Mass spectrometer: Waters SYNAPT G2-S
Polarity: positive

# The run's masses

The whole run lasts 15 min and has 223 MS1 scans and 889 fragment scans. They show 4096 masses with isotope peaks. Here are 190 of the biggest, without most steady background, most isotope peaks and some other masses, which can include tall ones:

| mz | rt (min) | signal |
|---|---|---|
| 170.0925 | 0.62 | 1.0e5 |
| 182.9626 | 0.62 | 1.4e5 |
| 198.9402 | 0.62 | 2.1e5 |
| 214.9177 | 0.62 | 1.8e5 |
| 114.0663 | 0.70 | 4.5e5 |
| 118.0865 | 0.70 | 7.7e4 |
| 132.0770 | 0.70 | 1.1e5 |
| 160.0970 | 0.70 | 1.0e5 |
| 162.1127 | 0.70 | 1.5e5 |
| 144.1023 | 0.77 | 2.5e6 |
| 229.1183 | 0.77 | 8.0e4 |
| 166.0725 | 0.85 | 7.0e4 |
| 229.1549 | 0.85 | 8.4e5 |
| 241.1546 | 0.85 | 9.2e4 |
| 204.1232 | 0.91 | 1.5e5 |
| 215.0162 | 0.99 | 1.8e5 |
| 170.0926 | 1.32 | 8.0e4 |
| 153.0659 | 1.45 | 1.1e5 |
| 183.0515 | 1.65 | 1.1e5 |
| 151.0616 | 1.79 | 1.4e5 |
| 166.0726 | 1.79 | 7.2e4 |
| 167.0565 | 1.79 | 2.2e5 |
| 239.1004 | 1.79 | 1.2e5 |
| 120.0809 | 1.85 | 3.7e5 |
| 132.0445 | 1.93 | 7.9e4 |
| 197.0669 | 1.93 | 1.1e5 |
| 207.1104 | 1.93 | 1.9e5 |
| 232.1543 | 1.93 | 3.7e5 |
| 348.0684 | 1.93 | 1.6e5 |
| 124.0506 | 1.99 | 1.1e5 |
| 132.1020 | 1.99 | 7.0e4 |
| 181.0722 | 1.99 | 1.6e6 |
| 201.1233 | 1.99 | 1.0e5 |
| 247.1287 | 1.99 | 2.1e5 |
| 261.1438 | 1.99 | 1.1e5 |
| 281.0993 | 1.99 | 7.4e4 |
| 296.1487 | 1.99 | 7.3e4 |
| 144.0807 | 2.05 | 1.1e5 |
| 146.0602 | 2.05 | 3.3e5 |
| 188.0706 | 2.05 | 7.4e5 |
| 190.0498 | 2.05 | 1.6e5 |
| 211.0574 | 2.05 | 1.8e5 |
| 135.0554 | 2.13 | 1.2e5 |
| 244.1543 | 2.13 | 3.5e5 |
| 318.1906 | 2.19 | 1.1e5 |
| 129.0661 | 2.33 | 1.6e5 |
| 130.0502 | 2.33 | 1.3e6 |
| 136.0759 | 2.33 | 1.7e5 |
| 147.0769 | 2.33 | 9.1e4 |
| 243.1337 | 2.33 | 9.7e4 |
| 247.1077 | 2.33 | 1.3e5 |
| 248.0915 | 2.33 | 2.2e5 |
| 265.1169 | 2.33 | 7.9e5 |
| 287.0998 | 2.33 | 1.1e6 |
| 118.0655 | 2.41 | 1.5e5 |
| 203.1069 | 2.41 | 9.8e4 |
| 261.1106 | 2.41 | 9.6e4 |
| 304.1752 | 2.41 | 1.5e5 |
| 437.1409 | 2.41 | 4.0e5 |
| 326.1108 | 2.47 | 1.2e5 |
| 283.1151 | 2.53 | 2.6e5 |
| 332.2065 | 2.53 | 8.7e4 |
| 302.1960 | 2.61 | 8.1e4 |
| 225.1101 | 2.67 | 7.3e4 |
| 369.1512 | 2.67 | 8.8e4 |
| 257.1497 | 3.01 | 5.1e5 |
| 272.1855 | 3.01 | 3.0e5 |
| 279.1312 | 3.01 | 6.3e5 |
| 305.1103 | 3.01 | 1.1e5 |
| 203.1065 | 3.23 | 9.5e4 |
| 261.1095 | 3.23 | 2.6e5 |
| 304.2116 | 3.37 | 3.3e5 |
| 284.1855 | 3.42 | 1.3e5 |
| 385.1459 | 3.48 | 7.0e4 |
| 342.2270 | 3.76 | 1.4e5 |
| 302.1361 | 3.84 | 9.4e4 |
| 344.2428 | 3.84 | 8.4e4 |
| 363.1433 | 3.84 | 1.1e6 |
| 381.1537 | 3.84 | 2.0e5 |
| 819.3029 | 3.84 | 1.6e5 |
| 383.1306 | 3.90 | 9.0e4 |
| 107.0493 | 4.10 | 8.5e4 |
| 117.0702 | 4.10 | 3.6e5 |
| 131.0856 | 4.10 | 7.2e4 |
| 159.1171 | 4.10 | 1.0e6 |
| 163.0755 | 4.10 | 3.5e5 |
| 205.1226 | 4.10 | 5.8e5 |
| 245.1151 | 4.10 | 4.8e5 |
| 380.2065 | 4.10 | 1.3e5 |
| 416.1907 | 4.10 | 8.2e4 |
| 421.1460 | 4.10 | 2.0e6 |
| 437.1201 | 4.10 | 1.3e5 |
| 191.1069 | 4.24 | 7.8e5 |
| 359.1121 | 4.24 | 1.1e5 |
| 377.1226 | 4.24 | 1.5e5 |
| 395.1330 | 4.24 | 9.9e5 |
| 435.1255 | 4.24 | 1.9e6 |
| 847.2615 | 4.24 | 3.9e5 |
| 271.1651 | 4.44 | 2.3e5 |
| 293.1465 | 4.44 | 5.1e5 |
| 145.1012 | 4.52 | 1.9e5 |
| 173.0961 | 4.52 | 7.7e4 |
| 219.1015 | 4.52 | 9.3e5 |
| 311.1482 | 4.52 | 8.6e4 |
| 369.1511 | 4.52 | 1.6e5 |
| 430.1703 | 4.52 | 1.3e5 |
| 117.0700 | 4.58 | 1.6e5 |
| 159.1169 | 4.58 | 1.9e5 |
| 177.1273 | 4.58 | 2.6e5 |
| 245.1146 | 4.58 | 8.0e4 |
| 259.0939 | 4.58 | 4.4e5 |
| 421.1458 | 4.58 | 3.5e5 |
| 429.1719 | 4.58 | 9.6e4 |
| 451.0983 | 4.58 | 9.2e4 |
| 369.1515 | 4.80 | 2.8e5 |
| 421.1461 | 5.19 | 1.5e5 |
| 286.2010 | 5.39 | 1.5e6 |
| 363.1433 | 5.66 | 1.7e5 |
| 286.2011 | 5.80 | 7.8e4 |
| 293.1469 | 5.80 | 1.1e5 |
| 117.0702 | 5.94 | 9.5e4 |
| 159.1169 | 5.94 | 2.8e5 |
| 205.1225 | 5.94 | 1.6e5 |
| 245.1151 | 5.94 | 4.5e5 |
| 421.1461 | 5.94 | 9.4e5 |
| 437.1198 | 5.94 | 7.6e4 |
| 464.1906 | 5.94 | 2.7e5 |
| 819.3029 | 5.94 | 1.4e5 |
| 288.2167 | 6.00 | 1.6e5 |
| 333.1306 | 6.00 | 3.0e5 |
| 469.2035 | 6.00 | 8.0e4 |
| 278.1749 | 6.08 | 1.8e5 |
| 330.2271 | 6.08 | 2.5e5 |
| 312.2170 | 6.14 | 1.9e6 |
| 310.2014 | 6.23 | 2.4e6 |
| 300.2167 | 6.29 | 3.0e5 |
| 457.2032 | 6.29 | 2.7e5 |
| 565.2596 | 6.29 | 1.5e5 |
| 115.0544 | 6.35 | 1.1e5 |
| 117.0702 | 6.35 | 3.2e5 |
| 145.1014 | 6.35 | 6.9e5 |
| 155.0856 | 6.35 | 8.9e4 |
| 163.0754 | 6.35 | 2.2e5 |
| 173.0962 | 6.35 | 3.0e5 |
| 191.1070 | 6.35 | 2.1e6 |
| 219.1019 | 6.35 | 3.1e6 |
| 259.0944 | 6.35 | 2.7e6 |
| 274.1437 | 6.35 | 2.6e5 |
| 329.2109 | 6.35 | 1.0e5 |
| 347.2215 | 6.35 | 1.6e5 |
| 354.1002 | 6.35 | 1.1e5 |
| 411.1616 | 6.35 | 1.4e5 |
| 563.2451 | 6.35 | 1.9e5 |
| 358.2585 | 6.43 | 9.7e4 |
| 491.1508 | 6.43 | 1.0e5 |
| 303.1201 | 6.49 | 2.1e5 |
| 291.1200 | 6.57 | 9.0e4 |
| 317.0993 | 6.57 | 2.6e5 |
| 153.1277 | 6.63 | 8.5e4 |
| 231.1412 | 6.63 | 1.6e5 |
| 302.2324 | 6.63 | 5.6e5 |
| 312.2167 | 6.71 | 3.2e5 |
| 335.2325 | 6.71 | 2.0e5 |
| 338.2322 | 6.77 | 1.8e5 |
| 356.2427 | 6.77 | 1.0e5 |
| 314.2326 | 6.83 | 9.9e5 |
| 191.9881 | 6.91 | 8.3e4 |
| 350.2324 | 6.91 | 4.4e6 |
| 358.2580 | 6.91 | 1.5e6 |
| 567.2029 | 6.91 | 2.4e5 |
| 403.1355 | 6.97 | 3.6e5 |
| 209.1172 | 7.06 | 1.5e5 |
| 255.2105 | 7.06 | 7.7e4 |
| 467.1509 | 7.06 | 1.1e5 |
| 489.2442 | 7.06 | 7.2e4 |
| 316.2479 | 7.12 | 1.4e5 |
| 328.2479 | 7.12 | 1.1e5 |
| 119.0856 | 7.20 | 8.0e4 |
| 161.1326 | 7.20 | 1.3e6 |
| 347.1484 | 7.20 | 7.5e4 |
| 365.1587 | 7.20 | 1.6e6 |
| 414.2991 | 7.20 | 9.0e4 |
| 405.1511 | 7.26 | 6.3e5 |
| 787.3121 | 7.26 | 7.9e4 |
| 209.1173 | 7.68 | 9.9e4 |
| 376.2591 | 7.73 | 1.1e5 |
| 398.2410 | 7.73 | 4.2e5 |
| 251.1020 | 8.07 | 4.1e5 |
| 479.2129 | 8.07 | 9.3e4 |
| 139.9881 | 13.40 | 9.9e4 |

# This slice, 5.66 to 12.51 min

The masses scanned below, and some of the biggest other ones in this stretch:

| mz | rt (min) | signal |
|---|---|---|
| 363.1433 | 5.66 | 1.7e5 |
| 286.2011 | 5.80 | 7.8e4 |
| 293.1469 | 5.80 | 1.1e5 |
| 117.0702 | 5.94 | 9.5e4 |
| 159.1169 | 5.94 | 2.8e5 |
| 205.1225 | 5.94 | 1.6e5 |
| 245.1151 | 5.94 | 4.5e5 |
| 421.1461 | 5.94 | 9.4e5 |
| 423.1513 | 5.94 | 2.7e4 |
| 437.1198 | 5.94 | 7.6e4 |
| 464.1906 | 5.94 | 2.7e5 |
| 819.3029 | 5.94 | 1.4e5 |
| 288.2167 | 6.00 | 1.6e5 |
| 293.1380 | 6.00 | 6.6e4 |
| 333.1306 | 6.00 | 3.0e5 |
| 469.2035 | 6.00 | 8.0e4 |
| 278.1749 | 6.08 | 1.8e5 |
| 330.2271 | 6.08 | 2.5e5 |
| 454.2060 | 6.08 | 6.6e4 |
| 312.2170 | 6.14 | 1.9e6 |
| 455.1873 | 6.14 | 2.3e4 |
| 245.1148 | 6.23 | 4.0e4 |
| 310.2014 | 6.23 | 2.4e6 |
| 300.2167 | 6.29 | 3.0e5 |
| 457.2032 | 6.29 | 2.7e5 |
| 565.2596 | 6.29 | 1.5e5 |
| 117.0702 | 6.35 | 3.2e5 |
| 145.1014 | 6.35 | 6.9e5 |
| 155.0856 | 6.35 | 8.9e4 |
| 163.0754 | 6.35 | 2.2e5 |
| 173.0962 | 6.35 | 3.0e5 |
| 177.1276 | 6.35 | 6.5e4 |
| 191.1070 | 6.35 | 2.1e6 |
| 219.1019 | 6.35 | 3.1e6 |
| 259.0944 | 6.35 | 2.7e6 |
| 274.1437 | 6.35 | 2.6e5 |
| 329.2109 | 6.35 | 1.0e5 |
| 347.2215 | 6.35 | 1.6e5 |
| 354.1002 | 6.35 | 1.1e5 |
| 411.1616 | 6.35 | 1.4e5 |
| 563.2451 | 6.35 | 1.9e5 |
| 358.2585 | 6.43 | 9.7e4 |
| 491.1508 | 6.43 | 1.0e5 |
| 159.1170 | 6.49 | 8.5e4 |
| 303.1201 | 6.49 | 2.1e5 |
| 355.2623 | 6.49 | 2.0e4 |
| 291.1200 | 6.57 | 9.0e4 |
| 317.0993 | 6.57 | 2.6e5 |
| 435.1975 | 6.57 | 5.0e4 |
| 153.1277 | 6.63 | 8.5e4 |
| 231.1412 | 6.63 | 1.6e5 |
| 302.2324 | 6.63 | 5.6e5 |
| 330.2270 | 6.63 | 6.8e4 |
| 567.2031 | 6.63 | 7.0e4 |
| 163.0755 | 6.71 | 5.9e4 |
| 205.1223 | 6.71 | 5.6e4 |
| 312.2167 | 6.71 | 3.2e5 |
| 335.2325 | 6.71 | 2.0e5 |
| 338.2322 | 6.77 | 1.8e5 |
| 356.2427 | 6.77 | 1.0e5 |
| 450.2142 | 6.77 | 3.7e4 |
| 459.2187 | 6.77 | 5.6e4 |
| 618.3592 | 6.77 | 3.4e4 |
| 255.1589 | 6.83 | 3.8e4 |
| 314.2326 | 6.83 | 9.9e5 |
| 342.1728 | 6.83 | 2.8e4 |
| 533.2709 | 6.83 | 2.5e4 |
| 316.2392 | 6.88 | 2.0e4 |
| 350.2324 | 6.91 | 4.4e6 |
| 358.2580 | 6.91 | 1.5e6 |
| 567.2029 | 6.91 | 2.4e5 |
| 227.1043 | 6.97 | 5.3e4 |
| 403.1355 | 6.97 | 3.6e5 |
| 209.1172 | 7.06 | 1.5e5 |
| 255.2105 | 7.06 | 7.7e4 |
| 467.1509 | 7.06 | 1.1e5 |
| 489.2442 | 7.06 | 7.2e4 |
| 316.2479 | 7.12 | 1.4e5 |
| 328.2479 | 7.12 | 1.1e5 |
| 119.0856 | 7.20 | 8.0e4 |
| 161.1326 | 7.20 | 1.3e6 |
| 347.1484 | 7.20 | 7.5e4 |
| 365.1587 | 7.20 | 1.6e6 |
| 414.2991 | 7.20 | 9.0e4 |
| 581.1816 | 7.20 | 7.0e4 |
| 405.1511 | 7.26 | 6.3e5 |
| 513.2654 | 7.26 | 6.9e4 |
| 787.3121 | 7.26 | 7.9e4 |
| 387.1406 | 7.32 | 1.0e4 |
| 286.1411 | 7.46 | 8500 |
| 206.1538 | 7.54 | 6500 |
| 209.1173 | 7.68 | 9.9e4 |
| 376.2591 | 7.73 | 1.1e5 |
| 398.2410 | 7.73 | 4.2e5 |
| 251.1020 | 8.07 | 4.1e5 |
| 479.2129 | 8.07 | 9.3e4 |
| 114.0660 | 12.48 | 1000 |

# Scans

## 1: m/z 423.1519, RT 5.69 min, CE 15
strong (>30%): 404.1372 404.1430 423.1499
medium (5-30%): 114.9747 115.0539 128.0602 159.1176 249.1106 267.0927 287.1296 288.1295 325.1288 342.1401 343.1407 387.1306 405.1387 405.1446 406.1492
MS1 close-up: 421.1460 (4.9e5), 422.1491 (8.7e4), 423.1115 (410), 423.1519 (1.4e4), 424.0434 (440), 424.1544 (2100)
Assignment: Mass differences fit 2 H2O to 387.1306. Fragments with one fitting formula: 159.1176 C12H15+.

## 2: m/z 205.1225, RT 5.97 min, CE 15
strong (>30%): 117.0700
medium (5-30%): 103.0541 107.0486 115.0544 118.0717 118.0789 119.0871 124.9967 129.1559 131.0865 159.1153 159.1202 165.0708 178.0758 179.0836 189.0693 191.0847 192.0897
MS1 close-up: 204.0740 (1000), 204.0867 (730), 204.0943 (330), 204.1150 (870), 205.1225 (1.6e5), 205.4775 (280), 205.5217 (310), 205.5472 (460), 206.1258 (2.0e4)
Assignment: Ion formula C13H17O2+; adduct and structure open.
Peak formulas, by exact mass:
  103.0541: C8H7+
  107.0486: C7H7O+ (C6H10O lost)
  115.0544: C9H7+ (C4H10O2 lost)
  117.0700: C9H9+ (C4H8O2 lost)
  131.0865: C10H11+ (C3H6O2 lost)

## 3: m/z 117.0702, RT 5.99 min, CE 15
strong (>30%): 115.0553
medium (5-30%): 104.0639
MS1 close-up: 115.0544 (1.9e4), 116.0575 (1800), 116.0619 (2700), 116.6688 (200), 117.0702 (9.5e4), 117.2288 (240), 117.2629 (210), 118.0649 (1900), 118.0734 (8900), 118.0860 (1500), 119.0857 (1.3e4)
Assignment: Elutes with scan 2, whose fragments include this mass, so it may be a piece broken off in the ion source. From this scan alone: Tentative composition C9H9+.

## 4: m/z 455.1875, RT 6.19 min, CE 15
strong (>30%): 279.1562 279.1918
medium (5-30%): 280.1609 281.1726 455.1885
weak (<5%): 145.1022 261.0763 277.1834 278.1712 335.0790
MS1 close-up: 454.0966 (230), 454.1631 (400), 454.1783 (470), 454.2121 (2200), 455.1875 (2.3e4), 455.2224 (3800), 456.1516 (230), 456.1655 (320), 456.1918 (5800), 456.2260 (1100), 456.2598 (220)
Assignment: Mass differences fit C6H8O6 to 279.1562.

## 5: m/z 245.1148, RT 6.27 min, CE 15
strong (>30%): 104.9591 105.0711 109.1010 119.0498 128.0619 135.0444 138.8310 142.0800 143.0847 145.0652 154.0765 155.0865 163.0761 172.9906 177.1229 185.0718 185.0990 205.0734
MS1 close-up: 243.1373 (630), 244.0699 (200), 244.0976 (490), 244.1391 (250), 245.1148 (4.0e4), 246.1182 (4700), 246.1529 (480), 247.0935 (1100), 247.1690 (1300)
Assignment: Tentative composition C13H18NaO3+. Another ion of the same compound would help confirm this.

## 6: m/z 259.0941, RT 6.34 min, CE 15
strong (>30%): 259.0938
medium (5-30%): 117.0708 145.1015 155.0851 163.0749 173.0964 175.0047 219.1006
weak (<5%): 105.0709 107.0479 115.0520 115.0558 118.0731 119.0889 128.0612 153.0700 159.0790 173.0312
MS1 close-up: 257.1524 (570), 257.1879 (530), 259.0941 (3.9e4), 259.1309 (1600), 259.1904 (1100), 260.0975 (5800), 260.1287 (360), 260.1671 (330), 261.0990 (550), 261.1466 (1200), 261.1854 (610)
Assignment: Ion formula C13H16NaO4+; adduct and structure open. Another ion of the same compound would help confirm this.
Peak formulas, by exact mass:
  105.0709: C8H9+
  117.0708: C9H9+
  145.1015: C11H13+
  153.0700: C12H9+
  155.0851: C12H11+
  159.0790: C9H12NaO+
  163.0749: C10H11O2+ (C3H5NaO2 lost)
  173.0964: C12H13O+ (CH3NaO3 lost)
  259.0938: C13H16NaO4+ precursor

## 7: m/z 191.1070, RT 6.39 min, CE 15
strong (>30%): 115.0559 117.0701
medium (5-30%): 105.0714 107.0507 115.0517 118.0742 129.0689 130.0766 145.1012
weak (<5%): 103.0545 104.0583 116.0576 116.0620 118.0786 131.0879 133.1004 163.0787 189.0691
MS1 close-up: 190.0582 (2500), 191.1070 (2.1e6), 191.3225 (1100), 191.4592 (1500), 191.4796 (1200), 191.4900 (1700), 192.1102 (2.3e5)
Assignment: Ion formula C12H15O2+; adduct and structure open.
Peak formulas, by exact mass:
  117.0701: C9H9+ (C3H6O2 lost)
  129.0689: C10H9+ (C2H6O2 lost)
  133.1004: C10H13+ (C2H2O2 lost)
  145.1012: C11H13+ (CH2O2 lost)

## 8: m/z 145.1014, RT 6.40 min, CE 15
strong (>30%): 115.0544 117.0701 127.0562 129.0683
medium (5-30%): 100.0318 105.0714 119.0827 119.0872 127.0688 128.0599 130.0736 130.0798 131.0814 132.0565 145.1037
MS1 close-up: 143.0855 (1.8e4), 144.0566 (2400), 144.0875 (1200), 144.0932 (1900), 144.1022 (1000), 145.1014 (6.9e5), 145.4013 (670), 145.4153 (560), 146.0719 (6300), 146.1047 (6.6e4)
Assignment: Elutes with scan 6, whose fragments include this mass, so it may be a piece broken off in the ion source. Going by this scan only: Ion formula C11H13+; adduct and structure open. May be an in-source fragment.

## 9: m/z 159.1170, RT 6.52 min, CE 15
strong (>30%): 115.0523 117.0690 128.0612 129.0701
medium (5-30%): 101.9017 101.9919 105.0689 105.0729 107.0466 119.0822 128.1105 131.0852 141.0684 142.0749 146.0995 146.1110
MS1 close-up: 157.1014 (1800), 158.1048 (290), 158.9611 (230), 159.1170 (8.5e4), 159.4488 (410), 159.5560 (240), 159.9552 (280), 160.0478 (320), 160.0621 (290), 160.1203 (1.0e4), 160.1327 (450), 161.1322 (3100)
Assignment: Ion formula C12H15+; adduct and structure open. This scan alone may not settle the call.

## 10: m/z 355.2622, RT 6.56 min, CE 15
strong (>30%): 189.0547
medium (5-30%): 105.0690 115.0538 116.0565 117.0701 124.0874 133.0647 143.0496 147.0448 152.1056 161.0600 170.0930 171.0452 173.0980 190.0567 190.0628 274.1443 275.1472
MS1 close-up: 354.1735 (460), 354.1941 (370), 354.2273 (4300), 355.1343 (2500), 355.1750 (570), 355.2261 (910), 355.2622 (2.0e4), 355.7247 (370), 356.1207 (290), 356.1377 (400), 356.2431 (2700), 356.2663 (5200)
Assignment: Tentative composition C24H35O2+. Another ion of the same compound would help confirm this. Much of the strong signal is not assigned to this ion.

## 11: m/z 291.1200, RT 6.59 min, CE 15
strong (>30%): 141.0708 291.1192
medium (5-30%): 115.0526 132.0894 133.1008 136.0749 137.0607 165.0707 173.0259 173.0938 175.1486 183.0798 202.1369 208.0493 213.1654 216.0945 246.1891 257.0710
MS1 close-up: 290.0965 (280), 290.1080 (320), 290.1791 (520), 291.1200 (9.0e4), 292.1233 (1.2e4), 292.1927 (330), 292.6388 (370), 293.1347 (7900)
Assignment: Fragments with one fitting formula: 141.0708 C11H9+.

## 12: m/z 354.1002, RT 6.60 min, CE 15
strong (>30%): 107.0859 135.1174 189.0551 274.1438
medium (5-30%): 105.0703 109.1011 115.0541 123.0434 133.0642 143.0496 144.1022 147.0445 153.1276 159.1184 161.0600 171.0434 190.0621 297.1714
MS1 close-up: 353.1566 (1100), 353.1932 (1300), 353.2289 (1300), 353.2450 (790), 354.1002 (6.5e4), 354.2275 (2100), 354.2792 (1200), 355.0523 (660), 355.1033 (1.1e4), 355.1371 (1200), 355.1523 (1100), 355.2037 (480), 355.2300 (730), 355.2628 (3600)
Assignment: C16H20NO6S+; most likely C16H19NO6S as [M+H]+. No structure assigned. This scan alone may not settle the call.
Peak formulas, by exact mass:
  105.0703: C8H9+
  107.0859: C8H11+
  109.1011: C8H13+
  115.0541: C9H7+
  123.0434: C7H7O2+
  133.0642: C9H9O+
  135.1174: C10H15+
  143.0496: C10H7O+
  144.1022: C7H14NO2+
  147.0445: C9H7O2+
  153.1276: C10H17O+
  159.1184: C12H15+
  161.0600: C10H9O2+
  171.0434: C11H7O2+
  189.0551: C11H9O3+
  274.1438: C16H20NO3+ (SO3 lost)

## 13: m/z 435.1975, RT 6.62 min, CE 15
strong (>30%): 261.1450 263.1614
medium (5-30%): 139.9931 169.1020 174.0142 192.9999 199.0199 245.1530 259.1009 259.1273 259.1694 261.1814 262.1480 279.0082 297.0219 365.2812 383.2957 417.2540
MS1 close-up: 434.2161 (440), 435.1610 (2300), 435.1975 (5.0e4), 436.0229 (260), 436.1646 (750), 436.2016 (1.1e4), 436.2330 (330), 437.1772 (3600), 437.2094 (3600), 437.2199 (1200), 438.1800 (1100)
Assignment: Fragments with one fitting formula: 169.1020 C13H13+.

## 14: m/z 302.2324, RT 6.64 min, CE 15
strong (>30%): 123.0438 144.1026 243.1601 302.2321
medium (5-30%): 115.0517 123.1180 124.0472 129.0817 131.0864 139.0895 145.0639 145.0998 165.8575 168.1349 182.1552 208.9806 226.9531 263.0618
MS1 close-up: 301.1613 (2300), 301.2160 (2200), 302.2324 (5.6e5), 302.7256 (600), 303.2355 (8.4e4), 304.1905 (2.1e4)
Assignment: Tentative composition C16H32NO4+.

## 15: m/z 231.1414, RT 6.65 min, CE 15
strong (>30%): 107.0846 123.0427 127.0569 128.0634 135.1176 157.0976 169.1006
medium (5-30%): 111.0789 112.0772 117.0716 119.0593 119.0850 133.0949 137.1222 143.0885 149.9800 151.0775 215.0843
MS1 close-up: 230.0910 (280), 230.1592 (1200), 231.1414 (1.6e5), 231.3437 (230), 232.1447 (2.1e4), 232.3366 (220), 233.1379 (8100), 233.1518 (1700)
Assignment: No confident match or formula.

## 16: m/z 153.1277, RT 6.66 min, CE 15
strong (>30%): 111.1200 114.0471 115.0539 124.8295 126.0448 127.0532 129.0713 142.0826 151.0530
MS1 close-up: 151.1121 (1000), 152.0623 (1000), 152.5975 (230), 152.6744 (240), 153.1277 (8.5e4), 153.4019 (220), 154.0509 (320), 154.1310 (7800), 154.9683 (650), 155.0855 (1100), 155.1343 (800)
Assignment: Tentative composition C10H17O+. Much of the strong signal is not assigned to this ion.

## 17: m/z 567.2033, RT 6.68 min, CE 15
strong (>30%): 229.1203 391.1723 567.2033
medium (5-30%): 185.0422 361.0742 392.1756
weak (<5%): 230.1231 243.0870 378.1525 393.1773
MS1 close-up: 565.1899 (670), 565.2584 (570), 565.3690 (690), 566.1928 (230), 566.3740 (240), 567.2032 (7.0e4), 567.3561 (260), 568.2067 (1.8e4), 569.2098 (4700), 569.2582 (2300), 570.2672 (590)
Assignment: C25H36NaO13+; most likely C25H36O13 as [M+Na]+. No structure assigned.
Peak formulas, by exact mass:
  185.0422: C6H10NaO5+
  229.1203: C13H18NaO2+
  243.0870: C11H15O6+
  391.1723: C19H28NaO7+
  567.2033: C25H36NaO13+ precursor

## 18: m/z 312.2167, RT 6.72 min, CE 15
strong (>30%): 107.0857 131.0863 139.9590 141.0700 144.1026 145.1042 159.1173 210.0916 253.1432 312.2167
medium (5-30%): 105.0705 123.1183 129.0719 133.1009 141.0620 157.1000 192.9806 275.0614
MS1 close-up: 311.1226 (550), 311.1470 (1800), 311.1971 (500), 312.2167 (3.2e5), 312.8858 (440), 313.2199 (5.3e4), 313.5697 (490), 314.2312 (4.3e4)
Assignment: Tentative composition C17H30NO4+.

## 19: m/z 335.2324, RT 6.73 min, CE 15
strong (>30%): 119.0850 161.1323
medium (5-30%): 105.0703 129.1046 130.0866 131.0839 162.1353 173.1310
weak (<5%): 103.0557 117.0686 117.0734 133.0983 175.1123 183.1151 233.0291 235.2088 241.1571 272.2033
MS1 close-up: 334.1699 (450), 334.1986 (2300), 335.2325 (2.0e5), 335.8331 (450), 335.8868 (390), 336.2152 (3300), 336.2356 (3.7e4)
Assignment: C19H31N2O3+; most likely C19H30N2O3 as [M+H]+. No structure assigned.
Ranked candidates for C19H30N2O3 [M+H]+:
  CC(C)Cc1ccc(C(C)C(=O)NC(CCCCN)C(=O)O)cc1: 20%
  other: 80%
Peak formulas, by exact mass:
  105.0703: C8H9+
  119.0850: C9H11+
  130.0866: C6H12NO2+
  161.1323: C12H17+
  241.1571: C17H21O+
  272.2033: C18H26NO+ (CH5NO2 lost)

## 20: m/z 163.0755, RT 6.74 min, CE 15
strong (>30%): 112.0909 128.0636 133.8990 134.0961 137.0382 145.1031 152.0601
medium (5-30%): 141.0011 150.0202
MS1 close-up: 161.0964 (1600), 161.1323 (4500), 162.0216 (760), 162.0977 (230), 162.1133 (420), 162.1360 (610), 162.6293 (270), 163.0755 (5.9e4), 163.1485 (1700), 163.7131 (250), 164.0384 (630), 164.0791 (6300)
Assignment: Ion formula C10H11O2+; adduct and structure open. This scan alone may not settle the call. Much of the strong signal is not assigned to this ion.

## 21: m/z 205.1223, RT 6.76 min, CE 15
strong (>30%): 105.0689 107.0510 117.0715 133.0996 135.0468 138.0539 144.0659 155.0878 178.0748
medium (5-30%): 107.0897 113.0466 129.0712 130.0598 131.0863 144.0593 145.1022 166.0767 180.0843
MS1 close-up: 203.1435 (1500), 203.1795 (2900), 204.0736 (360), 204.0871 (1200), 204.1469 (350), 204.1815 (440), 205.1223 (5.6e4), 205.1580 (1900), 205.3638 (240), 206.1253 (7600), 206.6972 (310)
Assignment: Tentative composition C13H17O2+. Much of the strong signal is not assigned to this ion.

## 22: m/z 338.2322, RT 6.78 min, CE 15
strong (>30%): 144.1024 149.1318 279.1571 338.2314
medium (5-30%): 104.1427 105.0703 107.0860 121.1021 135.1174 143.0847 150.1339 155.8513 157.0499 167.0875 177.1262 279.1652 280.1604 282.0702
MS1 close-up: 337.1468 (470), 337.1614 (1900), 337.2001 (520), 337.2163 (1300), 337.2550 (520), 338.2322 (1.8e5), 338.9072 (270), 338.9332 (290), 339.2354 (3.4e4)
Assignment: Tentative composition C19H32NO4+.
Peak formulas, by exact mass:
  105.0703: C8H9+
  107.0860: C8H11+
  121.1021: C9H13+
  135.1174: C10H15+
  143.0847: C11H11+
  144.1024: C7H14NO2+
  149.1318: C11H17+
  157.0499: C7H9O4+
  177.1262: C12H17O+
  279.1571: C16H23O4+ (C3H9N lost)
  338.2314: C19H32NO4+ precursor

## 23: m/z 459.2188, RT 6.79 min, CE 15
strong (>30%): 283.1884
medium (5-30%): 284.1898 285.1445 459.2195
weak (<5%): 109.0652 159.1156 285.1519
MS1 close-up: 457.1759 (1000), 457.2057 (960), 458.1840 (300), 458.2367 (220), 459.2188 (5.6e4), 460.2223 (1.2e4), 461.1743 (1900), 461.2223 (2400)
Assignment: C20H36NaO10+; most likely C20H36O10 as [M+Na]+. No structure assigned.
Peak formulas, by exact mass:
  283.1884: C14H28NaO4+
  459.2195: C20H36NaO10+ precursor

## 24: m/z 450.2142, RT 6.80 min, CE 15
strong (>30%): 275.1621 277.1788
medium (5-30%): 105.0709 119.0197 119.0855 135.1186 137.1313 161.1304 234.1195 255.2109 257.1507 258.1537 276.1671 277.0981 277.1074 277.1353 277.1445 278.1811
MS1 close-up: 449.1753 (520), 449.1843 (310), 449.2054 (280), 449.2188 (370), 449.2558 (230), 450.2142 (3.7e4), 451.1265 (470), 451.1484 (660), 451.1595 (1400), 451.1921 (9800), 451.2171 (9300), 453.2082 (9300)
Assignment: Fragments with one fitting formula: 119.0855 C9H11+, 105.0709 C8H9+.

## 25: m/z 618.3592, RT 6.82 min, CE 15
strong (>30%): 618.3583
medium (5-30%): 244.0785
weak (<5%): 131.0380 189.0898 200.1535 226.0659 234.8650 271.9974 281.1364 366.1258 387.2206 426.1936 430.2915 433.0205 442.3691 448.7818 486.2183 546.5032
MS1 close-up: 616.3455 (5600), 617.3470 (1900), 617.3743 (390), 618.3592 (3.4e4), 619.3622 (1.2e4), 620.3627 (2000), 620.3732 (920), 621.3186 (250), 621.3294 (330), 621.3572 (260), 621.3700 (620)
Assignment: Tentatively CC(=O)NC1C(OC2CCC3(C)C(C2)CC(O)C2C3CCC3(C)C(C(C)CCC(=O)O)CCC23)OC(CO)C(O)C1O or a related isomer (C32H53NO9, [M+Na]+). Likely class: Steroids and steroid derivatives. This scan alone may not settle the call.
Ranked candidates for C32H53NO9 [M+Na]+:
  CC(=O)NC1C(OC2CCC3(C)C(C2)CC(O)C2C3CCC3(C)C(C(C)CCC(=O)O)CCC23)OC(CO)C(O)C1O: 11%
  CC(=O)NC1C(OC2CC3C4CCC(C(C)CCC(=O)O)C4(C)CCC3C3(C)CCC(O)CC23)OC(CO)C(O)C1O: 9%
  CC(=O)NC1C(OC2CCC3(C)C(CCC4C3CC(O)C3(C)C(C(C)CCC(=O)O)CCC43)C2)OC(CO)C(O)C1O: 8%
  CC(=O)NC1C(OC2CC3CC(O)CCC3(C)C3CCC4(C)C(C(C)CCC(=O)O)CCC4C23)OC(CO)C(O)C1O: 5%
  CC(=O)NC1C(OC2CCC3(C)C(C2)C(O)CC2C4CCC(C(C)CCC(=O)O)C4(C)CCC23)OC(CO)C(O)C1O: 4%
  other: 63%
Peak formulas, by exact mass:
  244.0785: C8H15NNaO6+
  430.2915: C24H41NNaO4+
  618.3583: C32H53NNaO9+ precursor

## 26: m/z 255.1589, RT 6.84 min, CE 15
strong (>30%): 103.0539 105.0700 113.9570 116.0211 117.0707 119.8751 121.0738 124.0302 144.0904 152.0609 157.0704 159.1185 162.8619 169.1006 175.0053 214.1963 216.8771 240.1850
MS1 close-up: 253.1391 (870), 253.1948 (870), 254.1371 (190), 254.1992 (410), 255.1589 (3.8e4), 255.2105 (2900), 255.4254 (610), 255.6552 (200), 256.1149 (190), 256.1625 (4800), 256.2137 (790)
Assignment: Ion formula C14H23O4+; adduct and structure open. May be an in-source fragment. Much of the strong signal is not assigned to this ion.

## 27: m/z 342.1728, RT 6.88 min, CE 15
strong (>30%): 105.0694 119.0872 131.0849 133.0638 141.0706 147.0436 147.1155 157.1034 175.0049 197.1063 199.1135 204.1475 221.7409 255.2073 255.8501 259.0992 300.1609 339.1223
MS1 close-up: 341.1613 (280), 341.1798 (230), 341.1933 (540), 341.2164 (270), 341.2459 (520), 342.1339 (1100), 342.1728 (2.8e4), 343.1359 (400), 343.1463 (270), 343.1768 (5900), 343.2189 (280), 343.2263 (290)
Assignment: C17H28NO4S+; most likely C17H27NO4S as [M+H]+. No structure assigned. This scan alone may not settle the call.
Ranked candidates for C17H27NO4S [M+H]+:
  CCCCCc1ccc(C(=O)OC(CC(=O)[O-])C[N+](C)(C)C)s1 (in silico): 16%
  other: 84%
Peak formulas, by exact mass:
  105.0694: C8H9+
  131.0849: C10H11+
  133.0638: C9H9O+
  141.0706: C11H9+
  147.0436: C9H7O2+
  157.1034: C9H17S+
  175.0049: C6H7O4S+
  199.1135: C14H15O+
  259.0992: C12H19O4S+ (C5H9N lost)
  300.1609: C15H26NO3S+ (C2H2O lost)

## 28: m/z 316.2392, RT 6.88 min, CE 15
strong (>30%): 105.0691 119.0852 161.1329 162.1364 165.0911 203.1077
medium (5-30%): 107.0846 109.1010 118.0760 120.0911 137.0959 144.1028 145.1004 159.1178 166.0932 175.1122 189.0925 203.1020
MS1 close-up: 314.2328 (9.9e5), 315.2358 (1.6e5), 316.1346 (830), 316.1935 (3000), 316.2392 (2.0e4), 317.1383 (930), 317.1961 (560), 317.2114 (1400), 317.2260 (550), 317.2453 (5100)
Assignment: Fragments with one fitting formula: 161.1329 C12H17+, 159.1178 C12H15+.

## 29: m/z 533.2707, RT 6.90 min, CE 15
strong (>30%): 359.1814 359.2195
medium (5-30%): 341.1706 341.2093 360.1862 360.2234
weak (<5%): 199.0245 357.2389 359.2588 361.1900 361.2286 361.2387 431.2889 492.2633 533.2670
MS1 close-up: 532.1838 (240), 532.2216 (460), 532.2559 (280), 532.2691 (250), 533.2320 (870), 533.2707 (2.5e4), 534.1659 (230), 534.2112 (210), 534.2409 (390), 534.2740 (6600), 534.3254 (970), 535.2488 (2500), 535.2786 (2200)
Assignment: Tentative composition C27H42NaO9+. This scan alone may not settle the call.
Peak formulas, by exact mass:
  341.1706: C19H26NaO4+
  359.1814: C19H28NaO5+
  533.2670: C27H42NaO9+ precursor

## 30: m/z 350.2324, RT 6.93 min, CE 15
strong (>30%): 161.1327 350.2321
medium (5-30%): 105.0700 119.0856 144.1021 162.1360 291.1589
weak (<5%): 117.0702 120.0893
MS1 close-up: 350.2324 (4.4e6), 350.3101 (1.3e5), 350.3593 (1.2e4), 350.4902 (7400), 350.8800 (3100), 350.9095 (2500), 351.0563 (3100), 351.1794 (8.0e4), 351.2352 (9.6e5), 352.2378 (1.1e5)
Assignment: Ion formula C20H32NO4+; adduct and structure open.
Peak formulas, by exact mass:
  105.0700: C8H9+
  119.0856: C9H11+
  144.1021: C7H14NO2+
  161.1327: C12H17+
  291.1589: C17H23O4+ (C3H9N lost)
  350.2321: C20H32NO4+ precursor

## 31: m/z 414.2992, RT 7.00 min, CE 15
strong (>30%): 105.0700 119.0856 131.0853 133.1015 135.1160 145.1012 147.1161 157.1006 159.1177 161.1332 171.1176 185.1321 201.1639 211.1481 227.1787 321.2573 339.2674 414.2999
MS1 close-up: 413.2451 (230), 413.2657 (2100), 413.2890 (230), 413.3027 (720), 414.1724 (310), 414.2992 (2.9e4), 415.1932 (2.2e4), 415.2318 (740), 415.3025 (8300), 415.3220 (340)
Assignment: Ion formula C26H40NO3+; adduct and structure open. Likely class: Steroids and steroid derivatives.
Peak formulas, by exact mass:
  105.0700: C8H9+
  119.0856: C9H11+
  131.0853: C10H11+
  133.1015: C10H13+
  135.1160: C10H15+
  145.1012: C11H13+
  147.1161: C11H15+
  157.1006: C12H13+
  159.1177: C12H15+
  161.1332: C12H17+
  171.1176: C13H15+
  185.1321: C14H17+
  201.1639: C15H21+
  211.1481: C16H19+
  227.1787: C17H23+
  321.2573: C24H33+ (C2H7NO3 lost)
  339.2674: C24H35O+ (C2H5NO2 lost)
  414.2999: C26H40NO3+ precursor

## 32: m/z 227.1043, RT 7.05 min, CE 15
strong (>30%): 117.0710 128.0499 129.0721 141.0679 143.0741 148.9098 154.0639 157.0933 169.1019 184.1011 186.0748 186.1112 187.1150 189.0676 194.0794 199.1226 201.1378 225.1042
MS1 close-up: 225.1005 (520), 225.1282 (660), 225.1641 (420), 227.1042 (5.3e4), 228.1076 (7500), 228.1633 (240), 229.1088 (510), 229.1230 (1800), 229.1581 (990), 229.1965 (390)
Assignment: Ion formula C13H16NaO2+; adduct and structure open. Another ion of the same compound would help confirm this. Much of the strong signal is not assigned to this ion.

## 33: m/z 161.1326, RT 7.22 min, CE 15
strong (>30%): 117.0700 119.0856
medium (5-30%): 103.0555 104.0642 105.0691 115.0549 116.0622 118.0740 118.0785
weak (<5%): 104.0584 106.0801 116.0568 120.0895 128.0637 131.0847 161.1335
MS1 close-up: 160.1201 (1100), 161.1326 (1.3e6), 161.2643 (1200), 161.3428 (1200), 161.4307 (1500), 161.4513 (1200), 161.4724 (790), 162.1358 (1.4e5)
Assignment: Ion formula C12H17+; adduct and structure open.
Peak formulas, by exact mass:
  103.0555: C8H7+ (C4H10 lost)
  105.0691: C8H9+ (C4H8 lost)
  117.0700: C9H9+ (C3H8 lost)
  119.0856: C9H11+ (C3H6 lost)
  161.1335: C12H17+ precursor

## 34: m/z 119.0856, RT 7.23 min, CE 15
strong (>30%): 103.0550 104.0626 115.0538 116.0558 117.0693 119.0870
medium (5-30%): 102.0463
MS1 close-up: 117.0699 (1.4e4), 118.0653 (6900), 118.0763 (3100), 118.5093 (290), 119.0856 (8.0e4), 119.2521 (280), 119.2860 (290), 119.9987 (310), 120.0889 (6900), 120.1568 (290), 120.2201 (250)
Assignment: This mass peaks at the same time as that of scan 31, which has this ion among its fragments, so it may be a piece broken off in the ion source. From this scan alone: Ion formula C9H11+; adduct and structure open. May be an in-source fragment.
Peak formulas, by exact mass:
  103.0550: C8H7+ (CH4 lost)
  119.0870: C9H11+ precursor

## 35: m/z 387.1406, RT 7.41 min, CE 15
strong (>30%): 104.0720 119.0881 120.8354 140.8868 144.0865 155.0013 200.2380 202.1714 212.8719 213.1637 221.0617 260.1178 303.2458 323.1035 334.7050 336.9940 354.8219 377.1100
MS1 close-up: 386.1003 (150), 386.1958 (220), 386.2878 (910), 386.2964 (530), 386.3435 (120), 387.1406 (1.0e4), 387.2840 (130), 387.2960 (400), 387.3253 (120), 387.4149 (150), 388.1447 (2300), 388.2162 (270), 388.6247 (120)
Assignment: Tentative composition C19H24NaO7+. Another ion of the same compound would help confirm this. Much of the strong signal is not assigned to this ion.

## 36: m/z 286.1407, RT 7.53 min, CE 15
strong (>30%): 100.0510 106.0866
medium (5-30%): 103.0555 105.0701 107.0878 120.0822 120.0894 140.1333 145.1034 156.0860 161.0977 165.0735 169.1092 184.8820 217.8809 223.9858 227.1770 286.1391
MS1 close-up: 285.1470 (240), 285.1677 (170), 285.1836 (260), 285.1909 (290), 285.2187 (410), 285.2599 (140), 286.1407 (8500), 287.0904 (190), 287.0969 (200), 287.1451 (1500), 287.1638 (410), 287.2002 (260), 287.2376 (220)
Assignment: Fragments with one fitting formula: 106.0866 C4H12NO2+, 105.0701 C8H9+, 103.0555 C8H7+. Candidate ion formulas, none certain: C10H25NO6P+ 0.20.

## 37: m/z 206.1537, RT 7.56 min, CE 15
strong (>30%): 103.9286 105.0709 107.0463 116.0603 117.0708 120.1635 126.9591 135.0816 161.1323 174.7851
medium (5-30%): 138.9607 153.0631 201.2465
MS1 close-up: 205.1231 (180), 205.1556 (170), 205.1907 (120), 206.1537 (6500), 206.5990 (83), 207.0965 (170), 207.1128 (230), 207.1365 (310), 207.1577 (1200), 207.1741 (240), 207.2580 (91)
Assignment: Tentative composition C13H20NO+. Much of the strong signal is not assigned to this ion.

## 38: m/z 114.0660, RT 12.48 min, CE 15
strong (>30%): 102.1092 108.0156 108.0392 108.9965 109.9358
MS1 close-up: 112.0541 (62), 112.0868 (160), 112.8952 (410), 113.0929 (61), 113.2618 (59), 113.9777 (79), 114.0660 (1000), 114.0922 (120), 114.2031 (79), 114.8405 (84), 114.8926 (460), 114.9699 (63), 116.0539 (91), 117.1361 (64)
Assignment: Tentative composition C4H8N3O+. Much of the strong signal is not assigned to this ion. The spectrum may be mixed.

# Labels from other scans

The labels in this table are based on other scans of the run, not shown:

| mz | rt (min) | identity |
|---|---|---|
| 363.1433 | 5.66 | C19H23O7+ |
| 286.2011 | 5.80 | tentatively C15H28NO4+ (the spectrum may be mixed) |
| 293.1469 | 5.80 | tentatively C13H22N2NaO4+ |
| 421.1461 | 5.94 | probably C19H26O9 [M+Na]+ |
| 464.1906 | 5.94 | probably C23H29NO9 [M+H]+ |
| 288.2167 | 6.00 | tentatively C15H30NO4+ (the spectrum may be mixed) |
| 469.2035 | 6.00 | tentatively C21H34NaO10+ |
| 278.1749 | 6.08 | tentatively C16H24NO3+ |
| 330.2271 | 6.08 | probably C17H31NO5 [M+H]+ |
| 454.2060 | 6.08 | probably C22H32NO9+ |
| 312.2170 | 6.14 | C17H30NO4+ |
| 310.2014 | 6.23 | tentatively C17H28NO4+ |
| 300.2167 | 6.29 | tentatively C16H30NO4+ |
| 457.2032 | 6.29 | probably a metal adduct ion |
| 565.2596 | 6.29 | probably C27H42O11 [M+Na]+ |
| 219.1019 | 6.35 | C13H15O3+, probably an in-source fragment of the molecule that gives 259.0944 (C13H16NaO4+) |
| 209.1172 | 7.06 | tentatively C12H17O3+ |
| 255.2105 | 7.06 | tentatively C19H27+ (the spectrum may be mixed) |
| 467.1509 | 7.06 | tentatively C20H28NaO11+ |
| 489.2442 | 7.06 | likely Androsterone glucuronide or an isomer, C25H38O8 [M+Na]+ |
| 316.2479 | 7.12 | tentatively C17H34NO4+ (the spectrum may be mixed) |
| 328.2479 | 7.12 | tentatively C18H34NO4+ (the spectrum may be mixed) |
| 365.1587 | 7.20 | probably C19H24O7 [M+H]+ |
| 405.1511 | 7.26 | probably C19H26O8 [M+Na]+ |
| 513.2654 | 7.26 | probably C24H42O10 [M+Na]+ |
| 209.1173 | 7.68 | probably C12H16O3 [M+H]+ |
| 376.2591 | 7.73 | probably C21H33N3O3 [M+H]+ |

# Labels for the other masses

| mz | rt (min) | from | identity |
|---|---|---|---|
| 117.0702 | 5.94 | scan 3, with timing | C9H9+, probably an in-source fragment of the molecule that gives 205.1225 (C13H17O2+) |
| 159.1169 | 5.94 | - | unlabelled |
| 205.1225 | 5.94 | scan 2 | C13H17O2+ |
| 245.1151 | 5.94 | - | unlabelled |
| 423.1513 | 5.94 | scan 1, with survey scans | probably an isotope peak of 421.1461 |
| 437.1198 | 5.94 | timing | probably [M+K]+ of the molecule that gives 421.1461 (C19H26O9) |
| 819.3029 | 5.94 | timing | probably [2M+Na]+ of the molecule that gives 421.1461 (C19H26O9) |
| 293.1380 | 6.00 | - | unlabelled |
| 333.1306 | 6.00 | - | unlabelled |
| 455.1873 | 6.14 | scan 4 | unlabelled |
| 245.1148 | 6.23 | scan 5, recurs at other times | tentatively C13H18NaO3+ (perhaps background, or a peak's tail) |
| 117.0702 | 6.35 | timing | probably an in-source fragment of the molecule that gives 259.0944 (C13H16NaO4+) |
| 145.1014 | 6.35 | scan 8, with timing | C11H13+, probably an in-source fragment of the molecule that gives 259.0944 (C13H16NaO4+) |
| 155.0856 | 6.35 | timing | probably an in-source fragment of the molecule that gives 259.0944 (C13H16NaO4+) |
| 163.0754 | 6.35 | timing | probably an in-source fragment of the molecule that gives 259.0944 (C13H16NaO4+) |
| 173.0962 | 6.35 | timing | probably an in-source fragment of the molecule that gives 259.0944 (C13H16NaO4+) |
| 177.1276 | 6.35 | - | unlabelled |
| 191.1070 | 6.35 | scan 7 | C12H15O2+ |
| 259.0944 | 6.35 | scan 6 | probably C13H16NaO4+ |
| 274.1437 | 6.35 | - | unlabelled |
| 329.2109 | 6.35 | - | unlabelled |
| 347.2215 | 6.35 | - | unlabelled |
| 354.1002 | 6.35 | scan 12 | probably C16H19NO6S [M+H]+ |
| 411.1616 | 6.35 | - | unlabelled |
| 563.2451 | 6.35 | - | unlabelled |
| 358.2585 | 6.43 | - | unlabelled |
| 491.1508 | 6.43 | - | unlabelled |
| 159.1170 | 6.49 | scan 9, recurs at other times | probably C12H15+ (perhaps background, or a peak's tail) |
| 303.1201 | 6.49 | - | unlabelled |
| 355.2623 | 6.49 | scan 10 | tentatively C24H35O2+ (the spectrum may be mixed) |
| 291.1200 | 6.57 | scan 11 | unlabelled |
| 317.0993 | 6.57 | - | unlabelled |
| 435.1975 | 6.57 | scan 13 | unlabelled |
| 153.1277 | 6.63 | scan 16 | tentatively C10H17O+ (the spectrum may be mixed) |
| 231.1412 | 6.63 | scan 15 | unlabelled |
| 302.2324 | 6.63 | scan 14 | tentatively C16H32NO4+ |
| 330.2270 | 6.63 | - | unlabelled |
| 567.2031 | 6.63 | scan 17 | probably C25H36O13 [M+Na]+ |
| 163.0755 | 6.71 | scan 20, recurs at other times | probably C10H11O2+ (the spectrum may be mixed) (perhaps background, or a peak's tail) |
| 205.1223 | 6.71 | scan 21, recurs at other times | tentatively C13H17O2+ (the spectrum may be mixed) (perhaps background, or a peak's tail) |
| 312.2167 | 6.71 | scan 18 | tentatively C17H30NO4+ |
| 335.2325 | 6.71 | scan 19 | probably C19H30N2O3 [M+H]+ |
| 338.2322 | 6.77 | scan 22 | tentatively C19H32NO4+ |
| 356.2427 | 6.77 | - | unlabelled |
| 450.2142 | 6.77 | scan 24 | unlabelled |
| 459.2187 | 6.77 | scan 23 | probably C20H36O10 [M+Na]+ |
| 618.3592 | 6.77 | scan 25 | tentatively CC(=O)NC1C(OC2CCC3(C)C(C2)CC(O)C2C3CCC3(C)C(C(C)CCC(=O)O)CCC23)OC(CO)C(O)C1O or an isomer, C32H53NO9 [M+Na]+ |
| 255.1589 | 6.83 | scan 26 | probably C14H23O4+ (the spectrum may be mixed) |
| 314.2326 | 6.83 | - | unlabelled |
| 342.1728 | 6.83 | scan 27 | probably C17H27NO4S [M+H]+ |
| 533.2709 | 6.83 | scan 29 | tentatively C27H42NaO9+ |
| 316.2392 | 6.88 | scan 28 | unlabelled |
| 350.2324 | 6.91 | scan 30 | C20H32NO4+ |
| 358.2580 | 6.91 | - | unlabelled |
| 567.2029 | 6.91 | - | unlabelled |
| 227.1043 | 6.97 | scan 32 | probably C13H16NaO2+ (the spectrum may be mixed) |
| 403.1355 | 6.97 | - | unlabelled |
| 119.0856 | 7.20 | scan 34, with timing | C9H11+, probably an in-source fragment of the molecule that gives 161.1326 (C12H17+) |
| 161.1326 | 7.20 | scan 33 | C12H17+ |
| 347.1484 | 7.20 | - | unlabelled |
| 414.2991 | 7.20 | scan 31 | C26H40NO3+ |
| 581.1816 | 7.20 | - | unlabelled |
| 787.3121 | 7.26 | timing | probably [2M+Na]+ of the molecule that gives 405.1511 (C19H26O8) |
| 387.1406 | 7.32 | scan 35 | tentatively C19H24NaO7+ (the spectrum may be mixed) |
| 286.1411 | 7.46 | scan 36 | unlabelled |
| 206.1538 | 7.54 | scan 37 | tentatively C13H20NO+ (the spectrum may be mixed) |
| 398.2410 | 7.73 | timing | probably [M+Na]+ of the molecule that gives 376.2591 (C21H33N3O3) |
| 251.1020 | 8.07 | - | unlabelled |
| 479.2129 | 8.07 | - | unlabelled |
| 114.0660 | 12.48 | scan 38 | tentatively C4H8N3O+ (the spectrum may be mixed) |

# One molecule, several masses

- At 5.94 min, 3 masses probably come from one molecule, C19H26O9: 421.1461 [M+Na]+, 437.1198 [M+K]+ and 819.3029 [2M+Na]+.
- At 7.26 min, 2 masses probably come from one molecule, C19H26O8: 405.1511 [M+Na]+ and 787.3121 [2M+Na]+.
- At 7.73 min, 2 masses probably come from one molecule, C21H33N3O3: 376.2591 [M+H]+ and 398.2410 [M+Na]+.